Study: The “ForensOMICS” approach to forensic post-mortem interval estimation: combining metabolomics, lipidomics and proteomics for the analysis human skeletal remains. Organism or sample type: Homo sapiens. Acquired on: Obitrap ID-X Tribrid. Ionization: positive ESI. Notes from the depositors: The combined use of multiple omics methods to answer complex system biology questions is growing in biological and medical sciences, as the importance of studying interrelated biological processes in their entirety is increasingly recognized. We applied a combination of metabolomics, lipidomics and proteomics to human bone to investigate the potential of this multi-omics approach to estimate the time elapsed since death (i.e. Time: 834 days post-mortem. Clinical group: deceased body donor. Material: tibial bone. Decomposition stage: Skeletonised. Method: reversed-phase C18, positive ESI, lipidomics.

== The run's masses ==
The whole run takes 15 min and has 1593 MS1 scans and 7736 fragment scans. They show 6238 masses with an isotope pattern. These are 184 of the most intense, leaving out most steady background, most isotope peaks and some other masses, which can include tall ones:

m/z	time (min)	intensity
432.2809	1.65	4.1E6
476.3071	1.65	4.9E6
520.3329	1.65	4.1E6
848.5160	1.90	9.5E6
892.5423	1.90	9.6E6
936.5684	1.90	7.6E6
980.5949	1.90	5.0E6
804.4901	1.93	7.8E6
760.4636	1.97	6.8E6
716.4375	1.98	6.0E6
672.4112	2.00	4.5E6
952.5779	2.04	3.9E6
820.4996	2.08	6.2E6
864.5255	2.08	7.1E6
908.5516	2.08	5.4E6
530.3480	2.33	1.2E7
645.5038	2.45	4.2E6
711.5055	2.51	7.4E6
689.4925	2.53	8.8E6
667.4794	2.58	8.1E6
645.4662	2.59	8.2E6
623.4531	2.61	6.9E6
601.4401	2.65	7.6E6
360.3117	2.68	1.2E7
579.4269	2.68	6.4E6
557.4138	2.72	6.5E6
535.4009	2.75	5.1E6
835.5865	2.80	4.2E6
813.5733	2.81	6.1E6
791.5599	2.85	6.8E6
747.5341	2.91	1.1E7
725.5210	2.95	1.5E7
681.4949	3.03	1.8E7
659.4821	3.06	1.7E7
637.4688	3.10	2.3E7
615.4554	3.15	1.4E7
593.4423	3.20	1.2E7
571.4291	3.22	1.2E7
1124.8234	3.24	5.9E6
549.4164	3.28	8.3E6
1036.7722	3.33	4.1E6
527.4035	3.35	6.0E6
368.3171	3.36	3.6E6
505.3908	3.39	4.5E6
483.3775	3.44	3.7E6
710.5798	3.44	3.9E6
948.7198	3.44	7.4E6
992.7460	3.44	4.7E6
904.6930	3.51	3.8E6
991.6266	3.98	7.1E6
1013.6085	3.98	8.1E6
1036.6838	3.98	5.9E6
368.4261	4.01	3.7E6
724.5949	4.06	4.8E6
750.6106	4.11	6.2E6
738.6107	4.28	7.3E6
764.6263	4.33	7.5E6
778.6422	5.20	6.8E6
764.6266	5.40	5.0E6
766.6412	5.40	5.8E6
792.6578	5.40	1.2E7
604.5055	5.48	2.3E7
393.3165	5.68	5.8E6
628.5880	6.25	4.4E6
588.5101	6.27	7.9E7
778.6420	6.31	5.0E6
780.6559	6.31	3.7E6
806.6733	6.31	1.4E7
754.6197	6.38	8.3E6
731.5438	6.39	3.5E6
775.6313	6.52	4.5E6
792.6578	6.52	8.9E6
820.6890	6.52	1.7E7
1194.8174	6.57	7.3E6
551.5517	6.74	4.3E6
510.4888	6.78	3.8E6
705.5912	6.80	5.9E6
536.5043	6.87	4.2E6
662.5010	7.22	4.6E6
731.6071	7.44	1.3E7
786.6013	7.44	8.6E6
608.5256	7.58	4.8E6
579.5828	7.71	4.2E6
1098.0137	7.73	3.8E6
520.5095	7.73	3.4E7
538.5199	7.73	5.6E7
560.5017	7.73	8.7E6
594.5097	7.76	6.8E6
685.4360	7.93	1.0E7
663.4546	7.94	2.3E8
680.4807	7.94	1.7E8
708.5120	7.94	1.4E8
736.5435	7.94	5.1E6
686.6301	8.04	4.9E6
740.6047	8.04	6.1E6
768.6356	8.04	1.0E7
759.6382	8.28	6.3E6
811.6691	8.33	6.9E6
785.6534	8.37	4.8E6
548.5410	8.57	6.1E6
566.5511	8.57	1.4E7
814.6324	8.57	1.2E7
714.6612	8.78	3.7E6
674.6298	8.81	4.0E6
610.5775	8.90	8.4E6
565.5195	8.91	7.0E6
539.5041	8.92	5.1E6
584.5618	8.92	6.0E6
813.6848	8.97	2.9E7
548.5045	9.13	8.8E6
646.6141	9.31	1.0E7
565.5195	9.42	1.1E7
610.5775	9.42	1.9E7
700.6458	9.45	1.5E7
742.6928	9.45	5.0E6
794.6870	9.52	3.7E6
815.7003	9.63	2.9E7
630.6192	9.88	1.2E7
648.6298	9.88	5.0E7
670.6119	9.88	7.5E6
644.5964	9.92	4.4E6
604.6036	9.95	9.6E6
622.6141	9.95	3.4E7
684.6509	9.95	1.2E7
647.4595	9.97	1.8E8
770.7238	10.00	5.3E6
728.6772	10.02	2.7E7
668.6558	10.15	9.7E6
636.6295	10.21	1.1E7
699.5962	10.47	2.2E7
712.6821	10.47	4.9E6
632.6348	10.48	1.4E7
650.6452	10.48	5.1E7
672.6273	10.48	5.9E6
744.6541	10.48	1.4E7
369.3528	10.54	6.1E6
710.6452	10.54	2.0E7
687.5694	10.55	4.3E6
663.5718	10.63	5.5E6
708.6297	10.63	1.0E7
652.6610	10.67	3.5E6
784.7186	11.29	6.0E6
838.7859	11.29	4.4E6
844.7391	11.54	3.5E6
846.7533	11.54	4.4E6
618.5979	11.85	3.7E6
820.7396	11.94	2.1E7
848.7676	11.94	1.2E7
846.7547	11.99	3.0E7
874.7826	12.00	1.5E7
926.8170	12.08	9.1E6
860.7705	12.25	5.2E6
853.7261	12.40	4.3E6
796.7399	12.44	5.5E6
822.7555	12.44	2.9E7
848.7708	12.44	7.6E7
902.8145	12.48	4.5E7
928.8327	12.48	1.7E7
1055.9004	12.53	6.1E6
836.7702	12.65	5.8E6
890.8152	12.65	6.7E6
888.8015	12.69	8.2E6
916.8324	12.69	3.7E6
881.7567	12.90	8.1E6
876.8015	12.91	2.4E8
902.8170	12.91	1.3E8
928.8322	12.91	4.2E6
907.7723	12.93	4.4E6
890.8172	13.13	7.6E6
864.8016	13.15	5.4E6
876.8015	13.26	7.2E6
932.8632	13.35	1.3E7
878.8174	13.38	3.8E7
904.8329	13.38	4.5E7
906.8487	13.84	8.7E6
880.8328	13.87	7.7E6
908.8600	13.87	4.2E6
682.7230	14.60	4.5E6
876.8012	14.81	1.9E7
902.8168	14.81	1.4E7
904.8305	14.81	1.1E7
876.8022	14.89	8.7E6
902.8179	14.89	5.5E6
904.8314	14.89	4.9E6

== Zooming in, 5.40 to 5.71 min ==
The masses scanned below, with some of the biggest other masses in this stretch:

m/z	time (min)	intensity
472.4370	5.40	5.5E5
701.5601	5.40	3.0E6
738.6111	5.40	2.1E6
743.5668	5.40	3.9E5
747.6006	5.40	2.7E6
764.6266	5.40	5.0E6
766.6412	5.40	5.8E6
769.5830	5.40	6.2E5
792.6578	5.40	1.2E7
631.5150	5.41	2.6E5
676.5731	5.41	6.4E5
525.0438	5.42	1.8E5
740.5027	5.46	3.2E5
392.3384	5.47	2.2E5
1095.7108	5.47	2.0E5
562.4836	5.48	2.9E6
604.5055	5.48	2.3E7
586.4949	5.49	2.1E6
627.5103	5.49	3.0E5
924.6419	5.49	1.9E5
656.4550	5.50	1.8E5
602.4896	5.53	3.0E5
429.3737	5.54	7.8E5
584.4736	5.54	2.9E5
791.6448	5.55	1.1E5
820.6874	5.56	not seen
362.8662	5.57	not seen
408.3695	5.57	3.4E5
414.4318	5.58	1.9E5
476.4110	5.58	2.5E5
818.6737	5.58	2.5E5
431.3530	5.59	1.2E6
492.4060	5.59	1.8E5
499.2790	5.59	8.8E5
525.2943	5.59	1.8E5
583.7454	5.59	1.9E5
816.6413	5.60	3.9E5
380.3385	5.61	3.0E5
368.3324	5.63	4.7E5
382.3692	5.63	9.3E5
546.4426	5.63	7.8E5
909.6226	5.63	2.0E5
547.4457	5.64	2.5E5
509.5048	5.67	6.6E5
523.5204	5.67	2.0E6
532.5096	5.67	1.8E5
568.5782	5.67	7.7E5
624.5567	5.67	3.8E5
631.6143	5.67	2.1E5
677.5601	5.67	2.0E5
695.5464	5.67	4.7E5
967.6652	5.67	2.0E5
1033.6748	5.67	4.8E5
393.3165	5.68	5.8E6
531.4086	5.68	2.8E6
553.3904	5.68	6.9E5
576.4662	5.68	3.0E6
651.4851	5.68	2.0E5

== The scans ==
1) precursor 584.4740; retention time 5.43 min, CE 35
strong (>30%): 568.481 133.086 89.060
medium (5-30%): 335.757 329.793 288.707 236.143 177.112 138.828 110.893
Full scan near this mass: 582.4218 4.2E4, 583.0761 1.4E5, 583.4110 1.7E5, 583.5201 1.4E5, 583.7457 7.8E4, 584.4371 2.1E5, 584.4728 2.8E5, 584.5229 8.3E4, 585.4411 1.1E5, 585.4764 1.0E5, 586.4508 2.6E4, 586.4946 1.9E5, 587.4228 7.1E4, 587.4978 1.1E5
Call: C30H66NO9+; most likely C30H62O9 as [M+NH4]+. No structure assigned. The spectrum may be mixed.
Assigned peaks:
  89.060 = C4H9O2+
  177.112 = C8H17O4+
Chance of each structure for C30H62O9 [M+NH4]+:
  CCCCCCCCCCCCCCOCCOCCOCCOCCOCCOCCOCCOCCO, p=0.43
  CCCCCCCCOCCOCCOCCOCCOCCOCCOCCOCCOCCCCCC, p=0.05
  CCCCCCCOCCOCCOCCOCCOCCOCCOCCOCCOCCCCCCC, p=0.03
  not listed, p=0.49

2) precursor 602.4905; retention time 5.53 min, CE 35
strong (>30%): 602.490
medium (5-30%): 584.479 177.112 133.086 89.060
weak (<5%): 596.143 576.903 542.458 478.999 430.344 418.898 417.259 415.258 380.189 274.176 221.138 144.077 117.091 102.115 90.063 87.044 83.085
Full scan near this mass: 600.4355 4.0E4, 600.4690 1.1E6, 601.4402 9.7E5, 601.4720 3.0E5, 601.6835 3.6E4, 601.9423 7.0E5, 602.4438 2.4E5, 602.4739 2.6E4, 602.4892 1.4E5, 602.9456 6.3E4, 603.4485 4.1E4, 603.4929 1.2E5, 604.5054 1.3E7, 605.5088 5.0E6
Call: Precursor loses H2O to 584.479. By mass alone: 144.077 C5H10N3O2+, 117.091 C6H13O2+, 89.060 C4H9O2+, 87.044 C4H7O2+, 83.085 C6H11+. The spectrum may be mixed.

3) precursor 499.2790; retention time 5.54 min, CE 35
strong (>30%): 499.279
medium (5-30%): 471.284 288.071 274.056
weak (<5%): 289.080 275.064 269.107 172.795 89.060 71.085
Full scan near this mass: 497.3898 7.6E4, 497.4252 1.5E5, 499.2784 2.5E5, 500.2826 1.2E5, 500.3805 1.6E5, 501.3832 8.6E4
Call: Precursor loses CO to 471.284. By mass alone: 89.060 C4H9O2+.

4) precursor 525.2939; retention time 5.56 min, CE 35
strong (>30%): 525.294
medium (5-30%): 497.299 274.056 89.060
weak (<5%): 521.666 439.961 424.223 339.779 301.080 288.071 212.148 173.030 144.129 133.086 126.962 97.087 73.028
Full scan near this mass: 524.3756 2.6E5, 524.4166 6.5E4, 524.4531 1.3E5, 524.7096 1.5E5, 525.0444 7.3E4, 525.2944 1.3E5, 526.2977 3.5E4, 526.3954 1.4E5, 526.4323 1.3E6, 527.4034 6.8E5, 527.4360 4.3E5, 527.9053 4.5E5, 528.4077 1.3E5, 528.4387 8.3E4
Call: Precursor loses CO to 497.299. By mass alone: 89.060 C4H9O2+, 73.028 C3H5O2+. Tentative formulas, best first: C28H42N2NaO6+ 0.24. The spectrum may be mixed.

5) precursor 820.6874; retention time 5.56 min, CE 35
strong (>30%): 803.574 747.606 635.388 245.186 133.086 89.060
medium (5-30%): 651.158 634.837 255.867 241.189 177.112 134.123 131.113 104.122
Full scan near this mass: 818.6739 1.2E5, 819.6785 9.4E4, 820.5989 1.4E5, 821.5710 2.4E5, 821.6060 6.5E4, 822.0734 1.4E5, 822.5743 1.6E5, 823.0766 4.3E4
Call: By mass alone: 89.060 C4H9O2+.

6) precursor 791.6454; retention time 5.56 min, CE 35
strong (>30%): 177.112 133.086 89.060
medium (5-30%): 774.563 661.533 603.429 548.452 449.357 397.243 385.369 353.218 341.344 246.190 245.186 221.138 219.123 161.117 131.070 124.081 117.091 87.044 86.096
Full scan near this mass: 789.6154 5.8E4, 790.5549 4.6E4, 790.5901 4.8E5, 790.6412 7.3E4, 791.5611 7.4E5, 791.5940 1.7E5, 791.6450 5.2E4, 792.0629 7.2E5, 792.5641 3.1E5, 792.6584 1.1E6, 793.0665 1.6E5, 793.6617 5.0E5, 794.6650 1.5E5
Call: By mass alone: 161.117 C8H17O3+, 131.070 C6H11O3+, 117.091 C6H13O2+, 89.060 C4H9O2+, 87.044 C4H7O2+, 86.096 C5H12N+. The spectrum may be mixed.

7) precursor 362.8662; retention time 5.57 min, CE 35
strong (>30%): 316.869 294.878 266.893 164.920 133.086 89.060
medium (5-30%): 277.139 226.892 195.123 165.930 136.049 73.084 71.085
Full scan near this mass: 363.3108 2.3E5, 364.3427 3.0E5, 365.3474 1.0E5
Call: Likely inorganic or metal-containing ion.

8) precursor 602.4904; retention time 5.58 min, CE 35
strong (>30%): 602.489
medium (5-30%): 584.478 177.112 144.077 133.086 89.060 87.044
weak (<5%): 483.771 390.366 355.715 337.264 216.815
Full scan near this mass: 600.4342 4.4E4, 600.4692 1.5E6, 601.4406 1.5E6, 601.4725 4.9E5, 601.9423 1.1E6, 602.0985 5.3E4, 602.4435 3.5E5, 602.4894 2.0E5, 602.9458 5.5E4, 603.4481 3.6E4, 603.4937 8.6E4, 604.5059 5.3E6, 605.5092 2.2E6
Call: Precursor loses H2O to 584.478. By mass alone: 144.077 C5H10N3O2+, 89.060 C4H9O2+, 87.044 C4H7O2+. The spectrum may be mixed.

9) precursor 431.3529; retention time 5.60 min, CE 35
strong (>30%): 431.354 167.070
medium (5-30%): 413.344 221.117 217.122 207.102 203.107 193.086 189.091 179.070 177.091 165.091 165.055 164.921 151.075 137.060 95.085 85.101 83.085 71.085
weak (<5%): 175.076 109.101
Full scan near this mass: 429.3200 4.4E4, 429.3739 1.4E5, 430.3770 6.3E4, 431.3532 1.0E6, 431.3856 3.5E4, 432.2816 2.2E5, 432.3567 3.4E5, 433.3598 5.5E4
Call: The ion is C28H47O3+.
Assigned peaks:
  71.085 = C5H11+
  83.085 = C6H11+
  85.101 = C6H13+
  95.085 = C7H11+
  109.101 = C8H13+
  137.060 = C8H9O2+
  151.075 = C9H11O2+
  165.055 = C9H9O3+
  165.091 = C10H13O2+
  167.070 = C9H11O3+
  175.076 = C11H11O2+
  177.091 = C11H13O2+
  179.070 = C10H11O3+
  189.091 = C12H13O2+
  193.086 = C11H13O3+
  203.107 = C13H15O2+
  207.102 = C12H15O3+
  217.122 = C14H17O2+
  221.117 = C13H17O3+
  431.354 = C28H47O3+ (precursor)

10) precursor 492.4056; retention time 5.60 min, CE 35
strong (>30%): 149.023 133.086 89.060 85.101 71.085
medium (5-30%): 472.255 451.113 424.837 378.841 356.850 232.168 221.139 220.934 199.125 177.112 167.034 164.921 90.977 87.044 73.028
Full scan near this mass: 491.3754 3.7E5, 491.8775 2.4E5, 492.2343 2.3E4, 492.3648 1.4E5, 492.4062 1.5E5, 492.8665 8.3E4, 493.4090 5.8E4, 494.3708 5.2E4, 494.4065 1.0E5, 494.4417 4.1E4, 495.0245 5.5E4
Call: By mass alone: 89.060 C4H9O2+, 87.044 C4H7O2+, 85.101 C6H13+, 73.028 C3H5O2+, 71.085 C5H11+. The spectrum may be mixed.

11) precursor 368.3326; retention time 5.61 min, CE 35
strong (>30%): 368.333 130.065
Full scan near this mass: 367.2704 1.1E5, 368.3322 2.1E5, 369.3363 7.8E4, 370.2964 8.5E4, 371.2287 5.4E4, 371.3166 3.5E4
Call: By mass alone: 130.065 C9H8N+. Tentative formulas, best first: C26H42N+ 0.54.

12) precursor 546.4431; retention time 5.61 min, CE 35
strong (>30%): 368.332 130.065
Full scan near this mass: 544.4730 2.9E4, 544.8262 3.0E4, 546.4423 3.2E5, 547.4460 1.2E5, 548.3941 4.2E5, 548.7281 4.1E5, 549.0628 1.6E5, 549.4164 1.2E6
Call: By mass alone: 130.065 C9H8N+. Tentative formulas, best first: C34H61NO2P+ 0.12.

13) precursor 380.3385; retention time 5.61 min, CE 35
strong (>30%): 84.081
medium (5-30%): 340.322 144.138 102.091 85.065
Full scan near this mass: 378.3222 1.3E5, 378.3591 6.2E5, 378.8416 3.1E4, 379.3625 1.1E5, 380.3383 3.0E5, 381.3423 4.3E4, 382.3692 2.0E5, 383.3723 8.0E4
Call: By mass alone: 144.138 C8H18NO+, 102.091 C5H12NO+, 85.065 C5H9O+, 84.081 C5H10N+.

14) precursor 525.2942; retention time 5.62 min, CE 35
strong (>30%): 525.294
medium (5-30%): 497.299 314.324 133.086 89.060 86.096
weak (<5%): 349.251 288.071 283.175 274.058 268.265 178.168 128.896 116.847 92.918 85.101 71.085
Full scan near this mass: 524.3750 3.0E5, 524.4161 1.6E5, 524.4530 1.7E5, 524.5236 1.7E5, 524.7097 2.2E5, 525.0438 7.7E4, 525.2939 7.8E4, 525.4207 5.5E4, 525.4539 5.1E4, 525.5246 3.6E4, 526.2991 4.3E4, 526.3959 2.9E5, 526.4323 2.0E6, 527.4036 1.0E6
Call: Precursor loses CO to 497.299. By mass alone: 89.060 C4H9O2+, 86.096 C5H12N+, 85.101 C6H13+, 71.085 C5H11+. Tentative formulas, best first: C28H42N2NaO6+ 0.21. The spectrum may be mixed.

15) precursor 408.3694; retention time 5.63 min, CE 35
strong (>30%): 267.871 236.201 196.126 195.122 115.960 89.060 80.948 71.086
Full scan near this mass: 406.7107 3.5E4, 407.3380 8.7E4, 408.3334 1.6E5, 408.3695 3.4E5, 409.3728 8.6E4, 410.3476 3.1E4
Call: Ion formula probably C22H50NO5+. This scan alone may not settle the call.

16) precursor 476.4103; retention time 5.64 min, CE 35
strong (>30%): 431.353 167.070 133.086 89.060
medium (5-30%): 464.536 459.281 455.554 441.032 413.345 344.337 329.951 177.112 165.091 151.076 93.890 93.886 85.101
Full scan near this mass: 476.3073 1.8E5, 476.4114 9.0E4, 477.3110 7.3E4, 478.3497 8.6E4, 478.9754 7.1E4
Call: Ion formula probably C30H54NO3+. This spectrum alone may not be enough to confirm it. The spectrum may be mixed.
Assigned peaks:
  85.101 = C6H13+
  151.076 = C9H11O2+
  165.091 = C10H13O2+
  167.070 = C9H11O3+
  431.353 = C28H47O3+ (C2H7N lost)

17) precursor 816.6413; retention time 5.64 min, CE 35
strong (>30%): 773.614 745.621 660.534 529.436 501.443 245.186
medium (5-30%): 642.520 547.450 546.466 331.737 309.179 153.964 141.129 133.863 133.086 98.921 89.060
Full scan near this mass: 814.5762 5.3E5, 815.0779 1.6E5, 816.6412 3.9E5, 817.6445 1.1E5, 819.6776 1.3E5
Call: By mass alone: 89.060 C4H9O2+.

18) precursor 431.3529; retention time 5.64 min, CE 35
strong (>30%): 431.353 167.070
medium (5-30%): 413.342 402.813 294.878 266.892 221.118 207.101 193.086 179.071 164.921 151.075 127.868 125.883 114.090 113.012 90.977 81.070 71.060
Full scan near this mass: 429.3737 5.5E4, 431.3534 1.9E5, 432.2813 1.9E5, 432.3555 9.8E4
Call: C28H47O3+; most likely C28H46O3 as [M+H]+. No structure assigned. This scan alone may not settle the call.
Assigned peaks:
  81.070 = C6H9+
  151.075 = C9H11O2+
  167.070 = C9H11O3+
  179.071 = C10H11O3+
  193.086 = C11H13O3+
  207.101 = C12H15O3+
  221.118 = C13H17O3+
  413.342 = C28H45O2+ (H2O lost)
  431.353 = C28H47O3+ (precursor)
Chance of each structure for C28H46O3 [M+H]+:
  CC(=CCC1=C(O)C(C)=C(C)C(=O)C1=O)CCCC(C)CCCC(C)CCCC(C)C, p=0.23
  CC1=C(C)C2=C(CCC(C)(CCCC(C)CCCC(C)CCCC(C)C)O2)C(=O)C1=O, p=0.17
  2-hexadecyl-2,7,8-trimethyl-3,4-dihydrochromene-5,6-dione, CCCCCCCCCCCCCCCCC1(C)CCC2=C(O1)C(C)=C(C)C(=O)C2=O, p=0.03
  not listed, p=0.57

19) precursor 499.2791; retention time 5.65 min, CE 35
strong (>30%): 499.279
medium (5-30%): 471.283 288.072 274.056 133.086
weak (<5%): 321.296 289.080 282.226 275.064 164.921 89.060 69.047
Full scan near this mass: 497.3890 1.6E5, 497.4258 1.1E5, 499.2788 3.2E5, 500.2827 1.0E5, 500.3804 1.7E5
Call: Precursor loses CO to 471.283. By mass alone: 89.060 C4H9O2+.

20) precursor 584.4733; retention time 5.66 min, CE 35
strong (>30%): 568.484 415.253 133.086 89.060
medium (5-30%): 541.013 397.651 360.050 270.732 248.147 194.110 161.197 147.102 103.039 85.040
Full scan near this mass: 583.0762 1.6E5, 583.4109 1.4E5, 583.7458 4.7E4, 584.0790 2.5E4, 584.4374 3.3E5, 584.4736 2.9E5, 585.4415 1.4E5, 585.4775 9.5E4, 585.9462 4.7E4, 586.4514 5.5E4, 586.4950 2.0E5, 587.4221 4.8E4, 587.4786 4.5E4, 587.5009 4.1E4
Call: C30H66NO9+; most likely C30H62O9 as [M+NH4]+. No structure assigned. The spectrum may be mixed.

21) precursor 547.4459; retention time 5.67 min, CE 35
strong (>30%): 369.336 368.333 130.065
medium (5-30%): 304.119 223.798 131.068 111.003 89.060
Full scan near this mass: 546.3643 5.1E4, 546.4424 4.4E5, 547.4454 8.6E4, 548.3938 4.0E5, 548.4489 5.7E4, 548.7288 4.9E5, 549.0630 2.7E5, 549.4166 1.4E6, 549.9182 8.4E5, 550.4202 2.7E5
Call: By mass alone: 130.065 C9H8N+, 89.060 C4H9O2+.

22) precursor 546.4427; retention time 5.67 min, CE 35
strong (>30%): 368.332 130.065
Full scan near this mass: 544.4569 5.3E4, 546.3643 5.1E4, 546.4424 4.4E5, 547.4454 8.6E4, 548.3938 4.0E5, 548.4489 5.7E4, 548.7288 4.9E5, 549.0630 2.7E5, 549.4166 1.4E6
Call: Tentative formulas, best first: C36H56N3O+ 0.67. Assuming C36H56N3O+: assigned product ions: 368.332 C26H42N+, 130.065 C9H8N+.

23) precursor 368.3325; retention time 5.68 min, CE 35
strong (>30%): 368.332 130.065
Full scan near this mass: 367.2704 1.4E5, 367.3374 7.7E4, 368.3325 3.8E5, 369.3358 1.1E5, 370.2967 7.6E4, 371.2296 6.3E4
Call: By mass alone: 130.065 C9H8N+. Tentative formulas, best first: C26H42N+ 0.33.

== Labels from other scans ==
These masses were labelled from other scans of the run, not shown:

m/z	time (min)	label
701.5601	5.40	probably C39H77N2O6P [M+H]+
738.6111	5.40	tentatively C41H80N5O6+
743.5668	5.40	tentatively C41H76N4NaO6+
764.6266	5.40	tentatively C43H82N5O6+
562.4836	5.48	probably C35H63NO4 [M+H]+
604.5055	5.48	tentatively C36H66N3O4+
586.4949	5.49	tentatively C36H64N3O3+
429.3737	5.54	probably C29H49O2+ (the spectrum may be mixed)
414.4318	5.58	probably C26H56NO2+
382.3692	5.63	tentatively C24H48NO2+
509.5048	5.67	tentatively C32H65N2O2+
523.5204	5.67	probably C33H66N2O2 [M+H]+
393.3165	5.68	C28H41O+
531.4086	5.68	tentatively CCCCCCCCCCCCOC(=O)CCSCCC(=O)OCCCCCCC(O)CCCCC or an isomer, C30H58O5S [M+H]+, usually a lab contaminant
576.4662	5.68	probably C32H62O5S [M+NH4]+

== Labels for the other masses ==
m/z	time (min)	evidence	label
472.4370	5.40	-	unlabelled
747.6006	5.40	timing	probably [M+H]+ of the molecule that gives 764.6266 (tentatively C43H78N4O6)
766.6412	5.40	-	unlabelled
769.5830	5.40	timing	probably [M+Na]+ of the molecule that gives 764.6266 (tentatively C43H78N4O6)
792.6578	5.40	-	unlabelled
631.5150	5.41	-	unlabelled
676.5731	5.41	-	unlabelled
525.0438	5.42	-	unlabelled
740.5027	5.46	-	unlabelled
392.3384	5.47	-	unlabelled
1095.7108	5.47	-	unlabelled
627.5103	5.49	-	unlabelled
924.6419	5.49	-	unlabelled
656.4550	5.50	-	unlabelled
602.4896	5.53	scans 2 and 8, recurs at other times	unlabelled (perhaps background, or a peak's tail)
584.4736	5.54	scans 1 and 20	probably C30H62O9 [M+NH4]+ (the spectrum may be mixed)
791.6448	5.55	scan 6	unlabelled
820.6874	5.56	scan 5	unlabelled
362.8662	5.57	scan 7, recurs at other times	probably an inorganic or metal-containing ion (not in the survey scan, so doubtful) (perhaps background, or a peak's tail)
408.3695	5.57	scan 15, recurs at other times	tentatively C22H50NO5+ (perhaps background, or a peak's tail)
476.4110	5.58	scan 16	tentatively C30H54NO3+ (the spectrum may be mixed)
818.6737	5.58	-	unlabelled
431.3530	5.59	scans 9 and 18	probably C28H46O3 [M+H]+
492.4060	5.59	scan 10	unlabelled
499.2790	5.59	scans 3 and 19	unlabelled
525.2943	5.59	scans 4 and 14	unlabelled
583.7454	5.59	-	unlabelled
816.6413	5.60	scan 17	unlabelled
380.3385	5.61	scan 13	unlabelled
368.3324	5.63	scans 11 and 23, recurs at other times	unlabelled (perhaps background, or a peak's tail)
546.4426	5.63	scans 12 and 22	unlabelled
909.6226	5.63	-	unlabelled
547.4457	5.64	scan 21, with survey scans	probably an isotope peak of 546.4426
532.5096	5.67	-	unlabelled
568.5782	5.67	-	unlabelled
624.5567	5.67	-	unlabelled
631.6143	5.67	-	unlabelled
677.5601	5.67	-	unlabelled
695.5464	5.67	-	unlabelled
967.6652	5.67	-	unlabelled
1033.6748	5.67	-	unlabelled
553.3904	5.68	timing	probably [M+Na]+ of the molecule that gives 531.4086 (tentatively CCCCCCCCCCCCOC(=O)CCSCCC(=O)OCCCCCCC(O)CCCCC or an isomer), usually a lab contaminant
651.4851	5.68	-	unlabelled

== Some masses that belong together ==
- At 5.40 min, 3 masses probably come from one molecule, C43H78N4O6: 764.6266 [M+NH4]+, 747.6006 [M+H]+ and 769.5830 [M+Na]+.
- At 5.68 min, 2 masses probably come from one molecule, tentatively CCCCCCCCCCCCOC(=O)CCSCCC(=O)OCCCCCCC(O)CCCCC or an isomer (C30H58O5S), usually a lab contaminant: 531.4086 [M+H]+ and 553.3904 [M+Na]+.